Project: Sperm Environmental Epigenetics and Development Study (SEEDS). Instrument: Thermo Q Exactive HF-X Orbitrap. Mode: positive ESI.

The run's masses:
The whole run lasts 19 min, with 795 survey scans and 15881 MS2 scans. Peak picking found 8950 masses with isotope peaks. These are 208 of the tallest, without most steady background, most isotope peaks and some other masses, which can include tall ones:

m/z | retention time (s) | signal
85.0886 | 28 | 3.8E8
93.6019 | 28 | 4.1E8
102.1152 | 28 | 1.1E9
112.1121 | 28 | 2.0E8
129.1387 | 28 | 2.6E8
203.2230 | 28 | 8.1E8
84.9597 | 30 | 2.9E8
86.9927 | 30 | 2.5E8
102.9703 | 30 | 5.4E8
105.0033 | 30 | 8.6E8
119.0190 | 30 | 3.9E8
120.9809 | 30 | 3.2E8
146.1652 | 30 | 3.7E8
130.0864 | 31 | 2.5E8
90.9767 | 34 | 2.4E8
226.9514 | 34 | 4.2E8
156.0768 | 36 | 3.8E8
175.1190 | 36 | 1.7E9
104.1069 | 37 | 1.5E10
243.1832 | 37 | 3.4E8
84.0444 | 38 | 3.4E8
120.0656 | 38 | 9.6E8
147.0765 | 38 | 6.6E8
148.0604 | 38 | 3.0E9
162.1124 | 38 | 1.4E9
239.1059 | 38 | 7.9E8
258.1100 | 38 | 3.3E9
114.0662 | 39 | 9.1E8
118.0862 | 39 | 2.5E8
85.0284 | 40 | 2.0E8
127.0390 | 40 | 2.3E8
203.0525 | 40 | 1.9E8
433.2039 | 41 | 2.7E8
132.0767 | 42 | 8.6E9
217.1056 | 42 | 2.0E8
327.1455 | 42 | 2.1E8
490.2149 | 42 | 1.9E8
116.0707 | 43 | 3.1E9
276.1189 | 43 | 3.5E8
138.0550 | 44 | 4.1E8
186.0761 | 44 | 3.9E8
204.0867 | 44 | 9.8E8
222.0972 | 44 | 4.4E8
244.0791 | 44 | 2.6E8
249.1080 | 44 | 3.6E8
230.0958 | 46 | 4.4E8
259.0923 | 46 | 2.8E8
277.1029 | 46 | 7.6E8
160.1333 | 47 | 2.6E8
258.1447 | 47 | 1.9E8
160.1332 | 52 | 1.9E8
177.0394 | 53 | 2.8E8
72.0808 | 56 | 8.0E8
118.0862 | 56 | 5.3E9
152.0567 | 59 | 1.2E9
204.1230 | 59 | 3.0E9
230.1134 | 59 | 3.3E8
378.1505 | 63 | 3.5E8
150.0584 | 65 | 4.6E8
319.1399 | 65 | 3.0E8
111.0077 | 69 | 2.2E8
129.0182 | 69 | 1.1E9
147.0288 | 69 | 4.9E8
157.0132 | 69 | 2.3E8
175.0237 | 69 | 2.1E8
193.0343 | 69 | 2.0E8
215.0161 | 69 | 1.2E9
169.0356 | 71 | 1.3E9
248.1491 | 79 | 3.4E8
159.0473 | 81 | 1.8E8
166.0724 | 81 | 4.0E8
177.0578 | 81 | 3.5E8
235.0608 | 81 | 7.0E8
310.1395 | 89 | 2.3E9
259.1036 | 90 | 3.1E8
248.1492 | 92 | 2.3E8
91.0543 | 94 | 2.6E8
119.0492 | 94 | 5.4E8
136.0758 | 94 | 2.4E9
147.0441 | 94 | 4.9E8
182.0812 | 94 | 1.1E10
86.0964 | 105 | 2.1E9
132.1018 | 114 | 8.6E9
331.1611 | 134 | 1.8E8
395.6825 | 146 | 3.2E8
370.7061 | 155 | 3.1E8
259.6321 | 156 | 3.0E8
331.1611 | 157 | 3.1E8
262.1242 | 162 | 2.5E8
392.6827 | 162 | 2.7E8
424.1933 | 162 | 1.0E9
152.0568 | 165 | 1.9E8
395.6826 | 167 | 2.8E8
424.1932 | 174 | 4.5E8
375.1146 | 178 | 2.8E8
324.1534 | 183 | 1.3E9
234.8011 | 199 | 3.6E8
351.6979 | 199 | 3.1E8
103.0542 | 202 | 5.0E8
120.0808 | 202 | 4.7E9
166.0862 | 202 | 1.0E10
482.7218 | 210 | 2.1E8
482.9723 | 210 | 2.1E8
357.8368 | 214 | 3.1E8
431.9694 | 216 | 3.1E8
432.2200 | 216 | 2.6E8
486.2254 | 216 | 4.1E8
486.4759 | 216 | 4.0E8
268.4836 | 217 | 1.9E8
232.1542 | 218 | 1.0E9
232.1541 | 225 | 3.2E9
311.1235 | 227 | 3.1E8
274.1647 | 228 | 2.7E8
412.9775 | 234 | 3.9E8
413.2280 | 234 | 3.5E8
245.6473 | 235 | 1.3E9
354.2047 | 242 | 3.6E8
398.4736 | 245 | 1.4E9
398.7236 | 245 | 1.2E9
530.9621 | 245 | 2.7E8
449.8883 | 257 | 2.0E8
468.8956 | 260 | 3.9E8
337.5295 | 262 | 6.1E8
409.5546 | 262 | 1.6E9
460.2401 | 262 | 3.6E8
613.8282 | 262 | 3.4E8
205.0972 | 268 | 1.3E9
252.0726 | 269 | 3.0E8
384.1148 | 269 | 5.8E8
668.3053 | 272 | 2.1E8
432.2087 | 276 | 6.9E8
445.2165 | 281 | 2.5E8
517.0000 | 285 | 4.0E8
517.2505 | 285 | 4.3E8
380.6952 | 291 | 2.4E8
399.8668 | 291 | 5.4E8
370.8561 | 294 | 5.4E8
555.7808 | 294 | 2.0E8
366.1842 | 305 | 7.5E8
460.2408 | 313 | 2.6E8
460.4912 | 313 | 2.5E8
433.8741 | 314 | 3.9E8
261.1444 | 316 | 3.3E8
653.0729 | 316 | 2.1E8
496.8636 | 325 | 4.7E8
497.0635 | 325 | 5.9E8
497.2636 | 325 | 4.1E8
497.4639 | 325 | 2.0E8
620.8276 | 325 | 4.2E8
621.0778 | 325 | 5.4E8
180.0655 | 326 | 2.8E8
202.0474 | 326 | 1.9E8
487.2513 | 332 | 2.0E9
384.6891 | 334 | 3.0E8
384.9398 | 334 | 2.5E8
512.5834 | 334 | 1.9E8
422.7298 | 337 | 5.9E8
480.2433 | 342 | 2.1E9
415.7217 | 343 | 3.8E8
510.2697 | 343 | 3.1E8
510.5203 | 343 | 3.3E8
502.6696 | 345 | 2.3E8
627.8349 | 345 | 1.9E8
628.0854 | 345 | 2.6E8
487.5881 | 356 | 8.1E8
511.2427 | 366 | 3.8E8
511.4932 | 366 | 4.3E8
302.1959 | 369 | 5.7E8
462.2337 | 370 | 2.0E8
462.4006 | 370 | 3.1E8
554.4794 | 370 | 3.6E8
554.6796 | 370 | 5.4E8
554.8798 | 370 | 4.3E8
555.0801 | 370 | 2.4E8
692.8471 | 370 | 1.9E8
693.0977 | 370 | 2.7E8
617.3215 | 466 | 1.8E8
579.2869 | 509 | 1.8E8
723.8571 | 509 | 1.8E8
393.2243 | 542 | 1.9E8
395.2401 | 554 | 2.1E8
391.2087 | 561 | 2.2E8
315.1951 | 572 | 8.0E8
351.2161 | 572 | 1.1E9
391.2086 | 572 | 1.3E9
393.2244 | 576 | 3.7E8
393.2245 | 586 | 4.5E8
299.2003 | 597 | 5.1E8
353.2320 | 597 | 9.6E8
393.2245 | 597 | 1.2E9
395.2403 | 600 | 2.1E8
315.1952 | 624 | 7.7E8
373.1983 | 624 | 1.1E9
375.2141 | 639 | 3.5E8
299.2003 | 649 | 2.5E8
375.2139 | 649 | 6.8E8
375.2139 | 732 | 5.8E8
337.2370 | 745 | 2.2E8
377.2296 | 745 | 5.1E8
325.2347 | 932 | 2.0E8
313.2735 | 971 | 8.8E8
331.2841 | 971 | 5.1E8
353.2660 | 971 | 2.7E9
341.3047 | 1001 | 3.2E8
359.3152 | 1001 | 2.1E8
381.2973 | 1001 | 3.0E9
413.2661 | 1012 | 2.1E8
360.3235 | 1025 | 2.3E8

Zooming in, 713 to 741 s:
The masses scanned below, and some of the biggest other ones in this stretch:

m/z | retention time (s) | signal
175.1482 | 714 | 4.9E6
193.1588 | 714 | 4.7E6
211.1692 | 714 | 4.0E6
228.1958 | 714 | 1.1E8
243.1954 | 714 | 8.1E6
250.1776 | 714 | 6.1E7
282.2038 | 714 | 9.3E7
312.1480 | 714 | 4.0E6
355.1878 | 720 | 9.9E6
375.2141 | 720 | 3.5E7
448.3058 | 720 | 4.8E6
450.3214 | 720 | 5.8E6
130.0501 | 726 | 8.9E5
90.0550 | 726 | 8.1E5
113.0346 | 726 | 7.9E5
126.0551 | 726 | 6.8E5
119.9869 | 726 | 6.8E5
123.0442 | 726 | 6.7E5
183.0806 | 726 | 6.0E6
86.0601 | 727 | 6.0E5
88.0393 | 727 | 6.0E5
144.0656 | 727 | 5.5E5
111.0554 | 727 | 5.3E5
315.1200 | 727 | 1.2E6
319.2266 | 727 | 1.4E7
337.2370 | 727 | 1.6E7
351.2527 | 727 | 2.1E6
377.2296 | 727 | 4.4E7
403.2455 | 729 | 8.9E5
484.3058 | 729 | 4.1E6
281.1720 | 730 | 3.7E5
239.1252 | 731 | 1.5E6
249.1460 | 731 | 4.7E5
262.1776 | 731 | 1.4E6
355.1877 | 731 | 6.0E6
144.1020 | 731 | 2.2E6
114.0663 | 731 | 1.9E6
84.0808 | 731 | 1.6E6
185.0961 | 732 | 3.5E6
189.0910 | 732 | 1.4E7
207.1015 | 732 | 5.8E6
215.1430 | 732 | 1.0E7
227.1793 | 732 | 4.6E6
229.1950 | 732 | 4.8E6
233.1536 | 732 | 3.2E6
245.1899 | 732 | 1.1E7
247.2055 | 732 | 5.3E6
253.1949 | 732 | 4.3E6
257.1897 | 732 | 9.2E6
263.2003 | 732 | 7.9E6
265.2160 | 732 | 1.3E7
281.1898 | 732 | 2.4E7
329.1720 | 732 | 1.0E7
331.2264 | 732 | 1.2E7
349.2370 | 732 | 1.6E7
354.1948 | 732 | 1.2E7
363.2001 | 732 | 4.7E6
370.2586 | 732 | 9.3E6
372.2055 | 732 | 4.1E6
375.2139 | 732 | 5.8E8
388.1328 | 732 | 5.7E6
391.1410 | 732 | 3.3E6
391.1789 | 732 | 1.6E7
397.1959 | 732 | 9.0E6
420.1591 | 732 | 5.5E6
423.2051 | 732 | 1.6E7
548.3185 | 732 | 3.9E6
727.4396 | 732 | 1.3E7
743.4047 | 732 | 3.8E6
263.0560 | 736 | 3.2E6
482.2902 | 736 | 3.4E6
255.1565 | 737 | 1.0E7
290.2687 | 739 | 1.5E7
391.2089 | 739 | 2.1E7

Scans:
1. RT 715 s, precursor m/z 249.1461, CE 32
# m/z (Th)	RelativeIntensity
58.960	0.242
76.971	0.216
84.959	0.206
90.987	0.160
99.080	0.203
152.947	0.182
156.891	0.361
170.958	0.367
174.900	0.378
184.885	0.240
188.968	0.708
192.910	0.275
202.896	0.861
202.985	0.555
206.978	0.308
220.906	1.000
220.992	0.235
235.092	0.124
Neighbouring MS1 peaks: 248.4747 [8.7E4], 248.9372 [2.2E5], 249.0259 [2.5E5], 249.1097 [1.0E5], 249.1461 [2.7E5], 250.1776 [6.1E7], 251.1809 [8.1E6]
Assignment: Likely inorganic or metal-containing ion. The spectrum may be mixed.

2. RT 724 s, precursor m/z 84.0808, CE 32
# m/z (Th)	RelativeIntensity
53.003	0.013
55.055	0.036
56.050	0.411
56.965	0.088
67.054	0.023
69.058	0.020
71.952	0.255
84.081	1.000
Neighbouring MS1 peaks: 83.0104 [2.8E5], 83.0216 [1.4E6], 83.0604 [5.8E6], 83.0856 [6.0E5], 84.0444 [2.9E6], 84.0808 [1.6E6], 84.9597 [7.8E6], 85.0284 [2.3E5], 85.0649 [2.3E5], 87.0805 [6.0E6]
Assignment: Composition C5H10N+; not identified further.
Annotated peaks:
84.081 C5H10N+ precursor
67.054 C5H7+ loss of NH3
56.050 C3H6N+ loss of C2H4
55.055 C4H7+ loss of CH3N
Chance of each structure:
Prolinol, OCC1CCCN1 as [M+H-H2O]+, p=19%
piperidin-3-ol, OC1CCCNC1 as [M+H-H2O]+, p=10%
Tetrahydropyridine, C1=CNCCC1 as [M+H]+, p=5%
not listed, p=66%

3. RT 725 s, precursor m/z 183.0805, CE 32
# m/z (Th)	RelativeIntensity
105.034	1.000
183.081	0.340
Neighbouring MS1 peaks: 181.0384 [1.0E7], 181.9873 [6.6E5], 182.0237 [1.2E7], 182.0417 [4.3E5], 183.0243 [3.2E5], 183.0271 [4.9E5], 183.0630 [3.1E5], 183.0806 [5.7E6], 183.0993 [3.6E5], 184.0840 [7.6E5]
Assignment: Likely Benzophenone, O=C(c1ccccc1)c1ccccc1 (C13H10O, [M+H]+). Class: Benzene and substituted derivatives.
Annotated peaks:
183.081 C13H11O+ precursor
105.034 C7H5O+ benzoyl
Chance of each structure for C13H10O [M+H]+:
Benzophenone, O=C(c1ccccc1)c1ccccc1, p=82%
1-phenylhepta-3,5-diyn-1-one, CC#CC#CCC(=O)c1ccccc1, p=4%
not listed, p=14%

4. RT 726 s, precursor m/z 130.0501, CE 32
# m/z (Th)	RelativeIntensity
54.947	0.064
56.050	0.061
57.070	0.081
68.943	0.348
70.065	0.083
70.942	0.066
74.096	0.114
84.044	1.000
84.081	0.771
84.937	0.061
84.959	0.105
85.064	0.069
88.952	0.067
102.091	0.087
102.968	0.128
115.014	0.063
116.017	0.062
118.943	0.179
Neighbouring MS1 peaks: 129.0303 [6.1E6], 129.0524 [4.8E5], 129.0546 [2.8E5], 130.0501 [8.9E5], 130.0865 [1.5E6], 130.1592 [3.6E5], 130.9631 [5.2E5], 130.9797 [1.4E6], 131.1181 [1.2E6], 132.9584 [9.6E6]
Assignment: Composition C5H8NO3+; not identified further. The spectrum may be mixed.

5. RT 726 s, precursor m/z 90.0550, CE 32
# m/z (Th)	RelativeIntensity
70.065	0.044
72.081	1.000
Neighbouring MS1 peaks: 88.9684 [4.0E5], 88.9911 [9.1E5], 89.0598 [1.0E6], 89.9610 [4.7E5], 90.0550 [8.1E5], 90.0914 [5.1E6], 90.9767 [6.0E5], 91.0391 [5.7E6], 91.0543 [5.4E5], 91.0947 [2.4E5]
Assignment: Tentative composition C3H8NO2+. Much of the strong signal is not assigned to this ion. The spectrum may be mixed.

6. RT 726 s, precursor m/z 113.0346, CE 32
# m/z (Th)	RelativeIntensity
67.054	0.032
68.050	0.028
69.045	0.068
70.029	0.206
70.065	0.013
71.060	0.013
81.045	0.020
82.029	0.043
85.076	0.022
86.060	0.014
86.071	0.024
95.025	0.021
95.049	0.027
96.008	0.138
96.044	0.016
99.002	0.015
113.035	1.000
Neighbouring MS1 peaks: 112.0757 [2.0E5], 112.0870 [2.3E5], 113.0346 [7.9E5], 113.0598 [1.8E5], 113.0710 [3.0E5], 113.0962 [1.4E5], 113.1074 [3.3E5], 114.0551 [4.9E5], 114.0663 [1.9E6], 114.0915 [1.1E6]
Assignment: [M+H]+ of C4H4N2O2; best candidate, uncertain: Uracil, O=c1cc[nH]c(=O)[nH]1. The spectrum may be mixed.
Annotated peaks:
113.035 C4H5N2O2+ precursor
96.008 C4H2NO2+ loss of NH3
70.029 C3H4NO+ loss of HNCO
69.045 C3H5N2+ loss of CO2
Chance of each structure for C4H4N2O2 [M+H]+:
Uracil, O=c1cc[nH]c(=O)[nH]1, p=64%
not listed, p=36%

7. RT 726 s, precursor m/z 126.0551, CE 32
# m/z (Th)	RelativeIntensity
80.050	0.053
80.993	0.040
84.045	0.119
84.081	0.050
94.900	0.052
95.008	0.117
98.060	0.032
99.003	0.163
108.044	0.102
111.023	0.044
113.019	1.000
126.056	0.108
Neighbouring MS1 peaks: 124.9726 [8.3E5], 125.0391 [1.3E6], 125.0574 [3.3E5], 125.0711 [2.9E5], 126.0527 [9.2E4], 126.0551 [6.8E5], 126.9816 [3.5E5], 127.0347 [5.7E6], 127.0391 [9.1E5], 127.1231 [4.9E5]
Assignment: Tentative composition C6H8NO2+. Much of the strong signal is not assigned to this ion. The spectrum may be mixed.

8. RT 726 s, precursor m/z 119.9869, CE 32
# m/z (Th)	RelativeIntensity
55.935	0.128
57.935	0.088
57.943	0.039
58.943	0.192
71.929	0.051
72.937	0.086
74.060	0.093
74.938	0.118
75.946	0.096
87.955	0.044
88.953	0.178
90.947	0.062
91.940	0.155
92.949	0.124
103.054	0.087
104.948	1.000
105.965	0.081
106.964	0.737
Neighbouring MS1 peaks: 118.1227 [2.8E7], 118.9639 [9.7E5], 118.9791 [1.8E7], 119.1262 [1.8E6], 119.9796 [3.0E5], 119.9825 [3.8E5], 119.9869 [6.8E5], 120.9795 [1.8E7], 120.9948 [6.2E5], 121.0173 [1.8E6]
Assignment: Likely inorganic or metal-containing ion. The spectrum may be mixed.

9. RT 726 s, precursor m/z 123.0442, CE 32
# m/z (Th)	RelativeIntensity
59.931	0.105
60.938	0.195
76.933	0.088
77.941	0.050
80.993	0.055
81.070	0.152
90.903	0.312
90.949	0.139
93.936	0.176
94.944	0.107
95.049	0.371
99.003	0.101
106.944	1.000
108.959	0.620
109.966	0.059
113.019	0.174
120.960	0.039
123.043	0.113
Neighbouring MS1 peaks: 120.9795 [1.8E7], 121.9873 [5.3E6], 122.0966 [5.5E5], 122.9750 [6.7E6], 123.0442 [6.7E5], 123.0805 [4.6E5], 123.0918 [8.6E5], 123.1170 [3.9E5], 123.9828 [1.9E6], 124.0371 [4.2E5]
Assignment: Tentative composition C7H7O2+. This spectrum alone may not be enough to confirm it. Much of the strong signal is not assigned to this ion. The spectrum may be mixed.

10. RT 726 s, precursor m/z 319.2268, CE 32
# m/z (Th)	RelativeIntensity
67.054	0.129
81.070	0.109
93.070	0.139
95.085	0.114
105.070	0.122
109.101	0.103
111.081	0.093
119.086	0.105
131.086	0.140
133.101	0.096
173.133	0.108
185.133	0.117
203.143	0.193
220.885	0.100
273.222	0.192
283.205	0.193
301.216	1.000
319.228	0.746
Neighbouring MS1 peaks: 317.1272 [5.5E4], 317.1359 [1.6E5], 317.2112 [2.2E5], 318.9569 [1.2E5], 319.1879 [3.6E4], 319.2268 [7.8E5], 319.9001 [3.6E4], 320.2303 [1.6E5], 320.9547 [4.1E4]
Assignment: Composition C20H31O3+; not identified further.
Annotated peaks:
319.228 C20H31O3+ precursor
301.216 C20H29O2+ loss of H2O
283.205 C20H27O+ loss of 2 H2O
273.222 C19H29O+ loss of CH2O2
203.143 C14H19O+
185.133 C14H17+
173.133 C13H17+
133.101 C10H13+
131.086 C10H11+
119.086 C9H11+
111.081 C7H11O+
109.101 C8H13+
105.070 C8H9+
95.085 C7H11+
93.070 C7H9+
81.070 C6H9+
67.054 C5H7+

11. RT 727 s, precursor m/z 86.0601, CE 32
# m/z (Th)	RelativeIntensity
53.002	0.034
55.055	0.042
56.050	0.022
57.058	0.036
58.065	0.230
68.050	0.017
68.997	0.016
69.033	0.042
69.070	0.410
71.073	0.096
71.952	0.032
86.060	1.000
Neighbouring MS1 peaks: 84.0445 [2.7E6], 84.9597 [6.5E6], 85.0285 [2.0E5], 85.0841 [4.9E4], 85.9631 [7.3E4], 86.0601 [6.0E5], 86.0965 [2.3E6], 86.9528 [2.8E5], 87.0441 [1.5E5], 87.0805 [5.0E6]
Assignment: Composition C4H8NO+; not identified further. May be an in-source fragment. The spectrum may be mixed.

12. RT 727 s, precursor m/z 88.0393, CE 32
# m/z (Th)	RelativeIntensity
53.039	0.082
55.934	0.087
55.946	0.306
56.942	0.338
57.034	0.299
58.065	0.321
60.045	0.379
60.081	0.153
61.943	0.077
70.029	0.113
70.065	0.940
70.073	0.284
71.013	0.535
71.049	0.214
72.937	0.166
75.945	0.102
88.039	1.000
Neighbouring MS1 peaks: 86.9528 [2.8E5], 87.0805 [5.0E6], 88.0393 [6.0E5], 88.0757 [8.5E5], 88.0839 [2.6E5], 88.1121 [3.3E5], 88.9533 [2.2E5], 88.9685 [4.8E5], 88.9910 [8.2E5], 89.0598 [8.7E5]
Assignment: C3H6NO2+; most likely C3H5NO2 as [M+H]+. No structure assigned. The spectrum may be mixed.

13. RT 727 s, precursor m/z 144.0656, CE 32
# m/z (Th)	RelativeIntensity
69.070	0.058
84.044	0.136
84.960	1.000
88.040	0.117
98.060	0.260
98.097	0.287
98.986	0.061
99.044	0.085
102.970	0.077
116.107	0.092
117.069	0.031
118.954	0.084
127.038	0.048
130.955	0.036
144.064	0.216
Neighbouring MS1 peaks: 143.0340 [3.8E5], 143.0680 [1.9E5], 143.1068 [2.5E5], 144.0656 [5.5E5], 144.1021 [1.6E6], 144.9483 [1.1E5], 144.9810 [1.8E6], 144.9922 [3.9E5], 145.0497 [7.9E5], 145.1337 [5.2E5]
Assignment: Tentative composition C6H10NO3+. This spectrum alone may not be enough to confirm it. Much of the strong signal is not assigned to this ion. The spectrum may be mixed.

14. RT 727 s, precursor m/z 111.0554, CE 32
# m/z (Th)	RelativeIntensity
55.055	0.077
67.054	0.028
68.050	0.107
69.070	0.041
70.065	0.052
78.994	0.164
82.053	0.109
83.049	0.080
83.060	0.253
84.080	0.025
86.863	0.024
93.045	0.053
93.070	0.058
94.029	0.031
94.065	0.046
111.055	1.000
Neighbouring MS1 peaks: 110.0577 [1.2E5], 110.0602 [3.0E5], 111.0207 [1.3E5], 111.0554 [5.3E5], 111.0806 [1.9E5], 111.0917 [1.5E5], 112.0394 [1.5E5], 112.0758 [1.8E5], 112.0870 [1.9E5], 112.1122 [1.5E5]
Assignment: C5H7N2O+; most likely C5H6N2O as [M+H]+. No structure assigned. The spectrum may be mixed.
Annotated peaks:
111.055 C5H7N2O+ precursor
94.029 C5H4NO+ loss of NH3
93.045 C5H5N2+ loss of H2O
83.060 C4H7N2+ loss of CO
68.050 C4H6N+ loss of HNCO
55.055 C4H7+ loss of CN2O
Chance of each structure for C5H6N2O [M+H]+:
Imidazole-4-acetaldehyde, O=CCc1c[nH]cn1, p=44%
not listed, p=56%

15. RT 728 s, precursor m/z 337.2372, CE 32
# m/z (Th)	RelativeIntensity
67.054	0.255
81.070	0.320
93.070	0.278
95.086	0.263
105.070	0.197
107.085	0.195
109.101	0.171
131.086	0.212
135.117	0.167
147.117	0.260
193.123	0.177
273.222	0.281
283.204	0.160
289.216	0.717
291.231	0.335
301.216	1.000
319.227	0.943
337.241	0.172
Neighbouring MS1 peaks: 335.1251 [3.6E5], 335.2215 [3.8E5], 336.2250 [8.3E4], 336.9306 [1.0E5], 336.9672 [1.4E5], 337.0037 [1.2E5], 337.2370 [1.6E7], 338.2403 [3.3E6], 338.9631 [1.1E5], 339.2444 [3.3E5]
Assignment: Composition C20H33O4+; not identified further.
Annotated peaks:
337.241 C20H33O4+ precursor
319.227 C20H31O3+ loss of H2O
301.216 C20H29O2+ loss of 2 H2O
291.231 C19H31O2+ loss of CH2O2
289.216 C19H29O2+ loss of CH4O2
273.222 C19H29O+ loss of CH2O2 + H2O
193.123 C12H17O2+
147.117 C11H15+
135.117 C10H15+
131.086 C10H11+
109.101 C8H13+
107.085 C8H11+
105.070 C8H9+
95.086 C7H11+
93.070 C7H9+
81.070 C6H9+
67.054 C5H7+

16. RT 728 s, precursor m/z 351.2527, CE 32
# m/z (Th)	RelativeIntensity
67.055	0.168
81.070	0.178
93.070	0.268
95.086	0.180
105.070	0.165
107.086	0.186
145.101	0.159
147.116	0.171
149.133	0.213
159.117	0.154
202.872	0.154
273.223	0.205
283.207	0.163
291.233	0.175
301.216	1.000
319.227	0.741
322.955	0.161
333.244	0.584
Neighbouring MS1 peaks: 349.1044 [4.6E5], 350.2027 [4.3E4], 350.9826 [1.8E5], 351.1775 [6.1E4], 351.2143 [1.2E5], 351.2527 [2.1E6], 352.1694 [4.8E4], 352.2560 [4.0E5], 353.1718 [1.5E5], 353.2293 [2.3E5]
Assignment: Composition C21H35O4+; not identified further.
Annotated peaks:
319.227 C20H31O3+ loss of CH4O
301.216 C20H29O2+
291.233 C19H31O2+ loss of C2H4O2
159.117 C12H15+
149.133 C11H17+
147.116 C11H15+
145.101 C11H13+
107.086 C8H11+
105.070 C8H9+
95.086 C7H11+
93.070 C7H9+
81.070 C6H9+
67.055 C5H7+

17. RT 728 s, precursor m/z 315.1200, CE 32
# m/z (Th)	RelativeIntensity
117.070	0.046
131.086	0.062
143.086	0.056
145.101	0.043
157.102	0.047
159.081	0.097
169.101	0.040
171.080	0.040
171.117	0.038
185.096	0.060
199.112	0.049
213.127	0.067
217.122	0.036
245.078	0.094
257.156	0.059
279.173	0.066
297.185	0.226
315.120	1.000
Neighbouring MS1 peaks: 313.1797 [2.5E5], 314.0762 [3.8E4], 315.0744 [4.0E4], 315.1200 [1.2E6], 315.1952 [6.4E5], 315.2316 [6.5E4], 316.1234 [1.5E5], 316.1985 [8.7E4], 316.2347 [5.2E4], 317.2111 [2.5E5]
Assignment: C16H20NaO5+; most likely C16H20O5 as [M+Na]+. No structure assigned. A better scan would help confirm this.
Annotated peaks:
315.120 C16H20NaO5+ precursor
245.078 C12H14NaO4+ loss of C4H6O
217.122 C14H17O2+ loss of C2H3NaO3
213.127 C15H17O+
199.112 C14H15O+
185.096 C13H13O+
171.117 C13H15+
171.080 C12H11O+
169.101 C13H13+
159.081 C11H11O+
157.102 C12H13+
145.101 C11H13+
143.086 C11H11+
131.086 C10H11+
117.070 C9H9+

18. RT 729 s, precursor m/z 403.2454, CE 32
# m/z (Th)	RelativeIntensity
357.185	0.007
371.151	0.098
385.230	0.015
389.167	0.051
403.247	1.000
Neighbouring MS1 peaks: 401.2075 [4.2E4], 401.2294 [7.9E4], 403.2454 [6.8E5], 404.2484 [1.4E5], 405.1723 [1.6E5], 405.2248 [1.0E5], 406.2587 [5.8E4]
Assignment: Tentative composition C22H36NaO5+. A better scan would help confirm this.

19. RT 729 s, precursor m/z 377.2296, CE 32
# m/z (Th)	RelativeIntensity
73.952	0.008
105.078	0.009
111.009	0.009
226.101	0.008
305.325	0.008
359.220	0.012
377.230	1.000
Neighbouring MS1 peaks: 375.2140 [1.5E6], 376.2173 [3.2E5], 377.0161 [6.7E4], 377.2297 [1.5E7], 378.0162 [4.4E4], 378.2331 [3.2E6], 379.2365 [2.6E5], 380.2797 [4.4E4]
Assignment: Composition C20H34NaO5+; not identified further. A better scan would help confirm this.

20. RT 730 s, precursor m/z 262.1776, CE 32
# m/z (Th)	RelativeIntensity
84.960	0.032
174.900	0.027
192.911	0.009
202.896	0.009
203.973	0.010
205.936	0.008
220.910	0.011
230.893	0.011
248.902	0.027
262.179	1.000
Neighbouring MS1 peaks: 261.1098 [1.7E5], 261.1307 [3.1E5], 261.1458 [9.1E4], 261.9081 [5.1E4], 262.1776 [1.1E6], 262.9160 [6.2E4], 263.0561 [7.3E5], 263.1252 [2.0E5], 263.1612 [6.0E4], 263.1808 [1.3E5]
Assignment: Likely inorganic or metal-containing ion.

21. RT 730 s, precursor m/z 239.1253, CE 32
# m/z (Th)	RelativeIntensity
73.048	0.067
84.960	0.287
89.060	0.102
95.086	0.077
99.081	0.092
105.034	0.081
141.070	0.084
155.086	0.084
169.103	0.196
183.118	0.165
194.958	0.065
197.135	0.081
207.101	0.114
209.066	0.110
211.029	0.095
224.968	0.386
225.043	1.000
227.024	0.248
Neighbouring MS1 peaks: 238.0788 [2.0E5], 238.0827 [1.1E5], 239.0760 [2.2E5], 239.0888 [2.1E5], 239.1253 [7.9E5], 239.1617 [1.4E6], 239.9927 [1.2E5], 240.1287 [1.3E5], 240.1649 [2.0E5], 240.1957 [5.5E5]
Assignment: Likely siloxane background ion. The spectrum may be mixed.

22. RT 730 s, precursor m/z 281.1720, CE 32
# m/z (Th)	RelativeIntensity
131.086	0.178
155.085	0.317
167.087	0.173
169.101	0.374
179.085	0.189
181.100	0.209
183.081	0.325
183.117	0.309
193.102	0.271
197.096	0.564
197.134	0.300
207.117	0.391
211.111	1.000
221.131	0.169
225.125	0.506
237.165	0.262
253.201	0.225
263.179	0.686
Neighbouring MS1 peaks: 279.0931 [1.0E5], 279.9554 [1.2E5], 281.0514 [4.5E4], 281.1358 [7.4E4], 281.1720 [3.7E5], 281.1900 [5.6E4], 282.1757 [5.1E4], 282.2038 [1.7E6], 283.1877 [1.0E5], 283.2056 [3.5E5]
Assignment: Tentative composition C14H26NaO4+. A better scan would help confirm this.

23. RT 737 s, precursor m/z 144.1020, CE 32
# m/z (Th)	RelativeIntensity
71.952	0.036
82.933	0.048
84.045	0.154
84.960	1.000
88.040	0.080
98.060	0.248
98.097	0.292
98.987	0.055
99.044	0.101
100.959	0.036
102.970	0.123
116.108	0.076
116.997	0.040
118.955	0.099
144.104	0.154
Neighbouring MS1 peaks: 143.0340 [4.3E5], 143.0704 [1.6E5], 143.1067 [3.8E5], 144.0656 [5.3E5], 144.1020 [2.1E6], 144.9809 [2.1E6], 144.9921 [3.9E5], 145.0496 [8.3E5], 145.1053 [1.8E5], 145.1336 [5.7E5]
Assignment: Composition C7H14NO2+; not identified further.

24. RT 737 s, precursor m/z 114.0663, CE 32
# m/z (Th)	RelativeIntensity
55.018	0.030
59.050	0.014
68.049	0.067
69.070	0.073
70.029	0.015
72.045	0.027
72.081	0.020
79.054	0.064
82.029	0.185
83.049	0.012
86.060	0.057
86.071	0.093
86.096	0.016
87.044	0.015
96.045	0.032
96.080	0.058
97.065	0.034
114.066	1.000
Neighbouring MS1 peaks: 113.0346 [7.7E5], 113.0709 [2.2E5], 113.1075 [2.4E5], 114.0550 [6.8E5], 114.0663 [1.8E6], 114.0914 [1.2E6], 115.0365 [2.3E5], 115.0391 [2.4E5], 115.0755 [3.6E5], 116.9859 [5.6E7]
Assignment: Composition C4H8N3O+; not identified further. The spectrum may be mixed.

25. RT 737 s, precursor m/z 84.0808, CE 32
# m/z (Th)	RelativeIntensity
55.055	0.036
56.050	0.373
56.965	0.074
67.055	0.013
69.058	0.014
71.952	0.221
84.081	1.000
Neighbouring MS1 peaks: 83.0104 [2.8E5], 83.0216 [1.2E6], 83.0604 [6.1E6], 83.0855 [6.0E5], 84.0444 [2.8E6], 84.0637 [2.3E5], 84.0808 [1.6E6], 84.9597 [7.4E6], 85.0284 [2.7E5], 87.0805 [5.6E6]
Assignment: Composition C5H10N+; not identified further.
Annotated peaks:
84.081 C5H10N+ precursor
56.050 C3H6N+ loss of C2H4
55.055 C4H7+ loss of CH3N
Chance of each structure:
Prolinol, OCC1CCCN1 as [M+H-H2O]+, p=19%
piperidin-3-ol, OC1CCCNC1 as [M+H-H2O]+, p=10%
Tetrahydropyridine, C1=CNCCC1 as [M+H]+, p=5%
not listed, p=66%

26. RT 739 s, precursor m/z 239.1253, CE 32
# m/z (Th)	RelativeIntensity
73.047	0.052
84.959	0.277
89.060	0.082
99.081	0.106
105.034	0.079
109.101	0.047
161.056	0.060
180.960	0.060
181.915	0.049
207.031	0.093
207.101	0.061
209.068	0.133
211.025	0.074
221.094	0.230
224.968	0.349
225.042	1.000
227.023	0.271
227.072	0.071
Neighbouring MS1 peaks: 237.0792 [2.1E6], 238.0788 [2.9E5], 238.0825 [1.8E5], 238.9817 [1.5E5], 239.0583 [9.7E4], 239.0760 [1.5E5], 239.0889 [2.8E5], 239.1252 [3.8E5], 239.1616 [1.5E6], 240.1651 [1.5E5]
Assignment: Likely siloxane background ion. The spectrum may be mixed.

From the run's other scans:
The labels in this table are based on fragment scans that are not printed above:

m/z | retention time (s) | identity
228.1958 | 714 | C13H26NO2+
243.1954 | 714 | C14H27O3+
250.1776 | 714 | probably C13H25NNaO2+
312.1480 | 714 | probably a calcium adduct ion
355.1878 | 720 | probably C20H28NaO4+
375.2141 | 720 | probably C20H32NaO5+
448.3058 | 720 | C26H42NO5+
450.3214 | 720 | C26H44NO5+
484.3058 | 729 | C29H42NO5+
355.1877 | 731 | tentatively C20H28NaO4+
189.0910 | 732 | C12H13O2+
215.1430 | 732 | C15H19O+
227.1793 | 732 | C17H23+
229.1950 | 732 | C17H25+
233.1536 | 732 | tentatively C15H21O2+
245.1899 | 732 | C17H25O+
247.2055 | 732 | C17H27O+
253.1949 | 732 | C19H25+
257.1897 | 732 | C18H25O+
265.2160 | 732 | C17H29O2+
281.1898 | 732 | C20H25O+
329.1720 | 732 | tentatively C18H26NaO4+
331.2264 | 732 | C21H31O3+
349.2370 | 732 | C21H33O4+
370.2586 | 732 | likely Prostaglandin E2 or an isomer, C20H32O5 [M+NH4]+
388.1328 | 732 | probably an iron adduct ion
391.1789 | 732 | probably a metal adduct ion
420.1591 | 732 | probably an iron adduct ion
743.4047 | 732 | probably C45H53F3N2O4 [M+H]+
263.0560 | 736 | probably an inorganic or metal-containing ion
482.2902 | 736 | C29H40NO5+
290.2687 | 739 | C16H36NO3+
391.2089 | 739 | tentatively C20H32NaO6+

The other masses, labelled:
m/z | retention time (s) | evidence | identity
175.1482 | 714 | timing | probably [M+H-2H2O]+ of the molecule that gives 228.1958 (C13H22O2)
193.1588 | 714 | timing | probably [M+H-H2O]+ of the molecule that gives 228.1958 (C13H22O2)
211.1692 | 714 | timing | probably [M+H]+ of the molecule that gives 228.1958 (C13H22O2)
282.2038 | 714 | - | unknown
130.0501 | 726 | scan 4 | probably C5H8NO3+ (the spectrum may be mixed)
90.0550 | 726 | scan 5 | tentatively C3H8NO2+ (the spectrum may be mixed)
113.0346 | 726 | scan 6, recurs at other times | tentatively Uracil, C4H4N2O2 [M+H]+ (the spectrum may be mixed) (perhaps background, or a peak's tail)
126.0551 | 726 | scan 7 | tentatively C6H8NO2+ (the spectrum may be mixed)
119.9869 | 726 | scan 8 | probably an inorganic or metal-containing ion
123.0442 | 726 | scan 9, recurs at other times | tentatively C7H7O2+ (the spectrum may be mixed) (perhaps background, or a peak's tail)
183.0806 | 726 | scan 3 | likely Benzophenone, C13H10O [M+H]+, usually a lab contaminant
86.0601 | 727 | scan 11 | probably C4H8NO+ (the spectrum may be mixed)
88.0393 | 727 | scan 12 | probably C3H5NO2 [M+H]+ (the spectrum may be mixed)
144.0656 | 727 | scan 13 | tentatively C6H10NO3+ (the spectrum may be mixed)
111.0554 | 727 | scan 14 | probably C5H6N2O [M+H]+ (the spectrum may be mixed)
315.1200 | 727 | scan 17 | probably C16H20O5 [M+Na]+
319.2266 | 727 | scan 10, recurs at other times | C20H31O3+ (perhaps background, or a peak's tail)
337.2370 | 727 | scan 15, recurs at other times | C20H33O4+ (perhaps background, or a peak's tail)
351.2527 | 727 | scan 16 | C21H35O4+
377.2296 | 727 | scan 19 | probably C20H34NaO5+
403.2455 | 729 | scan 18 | tentatively C22H36NaO5+
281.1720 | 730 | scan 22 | tentatively C14H26NaO4+
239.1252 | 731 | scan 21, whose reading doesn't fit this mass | unknown
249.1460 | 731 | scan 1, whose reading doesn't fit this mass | unknown
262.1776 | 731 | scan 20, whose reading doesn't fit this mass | unknown
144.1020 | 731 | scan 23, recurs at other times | probably C7H14NO2+ (perhaps background, or a peak's tail)
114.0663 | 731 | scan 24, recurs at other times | probably C4H8N3O+ (the spectrum may be mixed) (perhaps background, or a peak's tail)
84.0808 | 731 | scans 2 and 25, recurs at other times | C5H10N+ (perhaps background, or a peak's tail)
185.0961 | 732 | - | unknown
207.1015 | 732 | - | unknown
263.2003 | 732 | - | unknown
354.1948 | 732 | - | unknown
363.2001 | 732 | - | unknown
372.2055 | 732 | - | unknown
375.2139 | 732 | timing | probably [M+Na]+ of the molecule that gives 370.2586 (likely Prostaglandin E2 or an isomer)
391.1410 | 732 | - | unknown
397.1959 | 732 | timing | probably [M+2Na-H]+ of the molecule that gives 370.2586 (likely Prostaglandin E2 or an isomer)
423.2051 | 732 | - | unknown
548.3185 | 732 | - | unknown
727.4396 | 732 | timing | probably [2M+Na]+ of the molecule that gives 370.2586 (likely Prostaglandin E2 or an isomer)
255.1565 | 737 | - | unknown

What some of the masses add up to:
- At 714 s, 4 masses probably come from one molecule, C13H22O2: 228.1958 [M+NH4]+, 211.1692 [M+H]+, 193.1588 [M+H-H2O]+ and 175.1482 [M+H-2H2O]+.
- At 732 s, 4 masses probably come from one molecule, likely Prostaglandin E2 or an isomer (C20H32O5): 370.2586 [M+NH4]+, 375.2139 [M+Na]+, 397.1959 [M+2Na-H]+ and 727.4396 [2M+Na]+.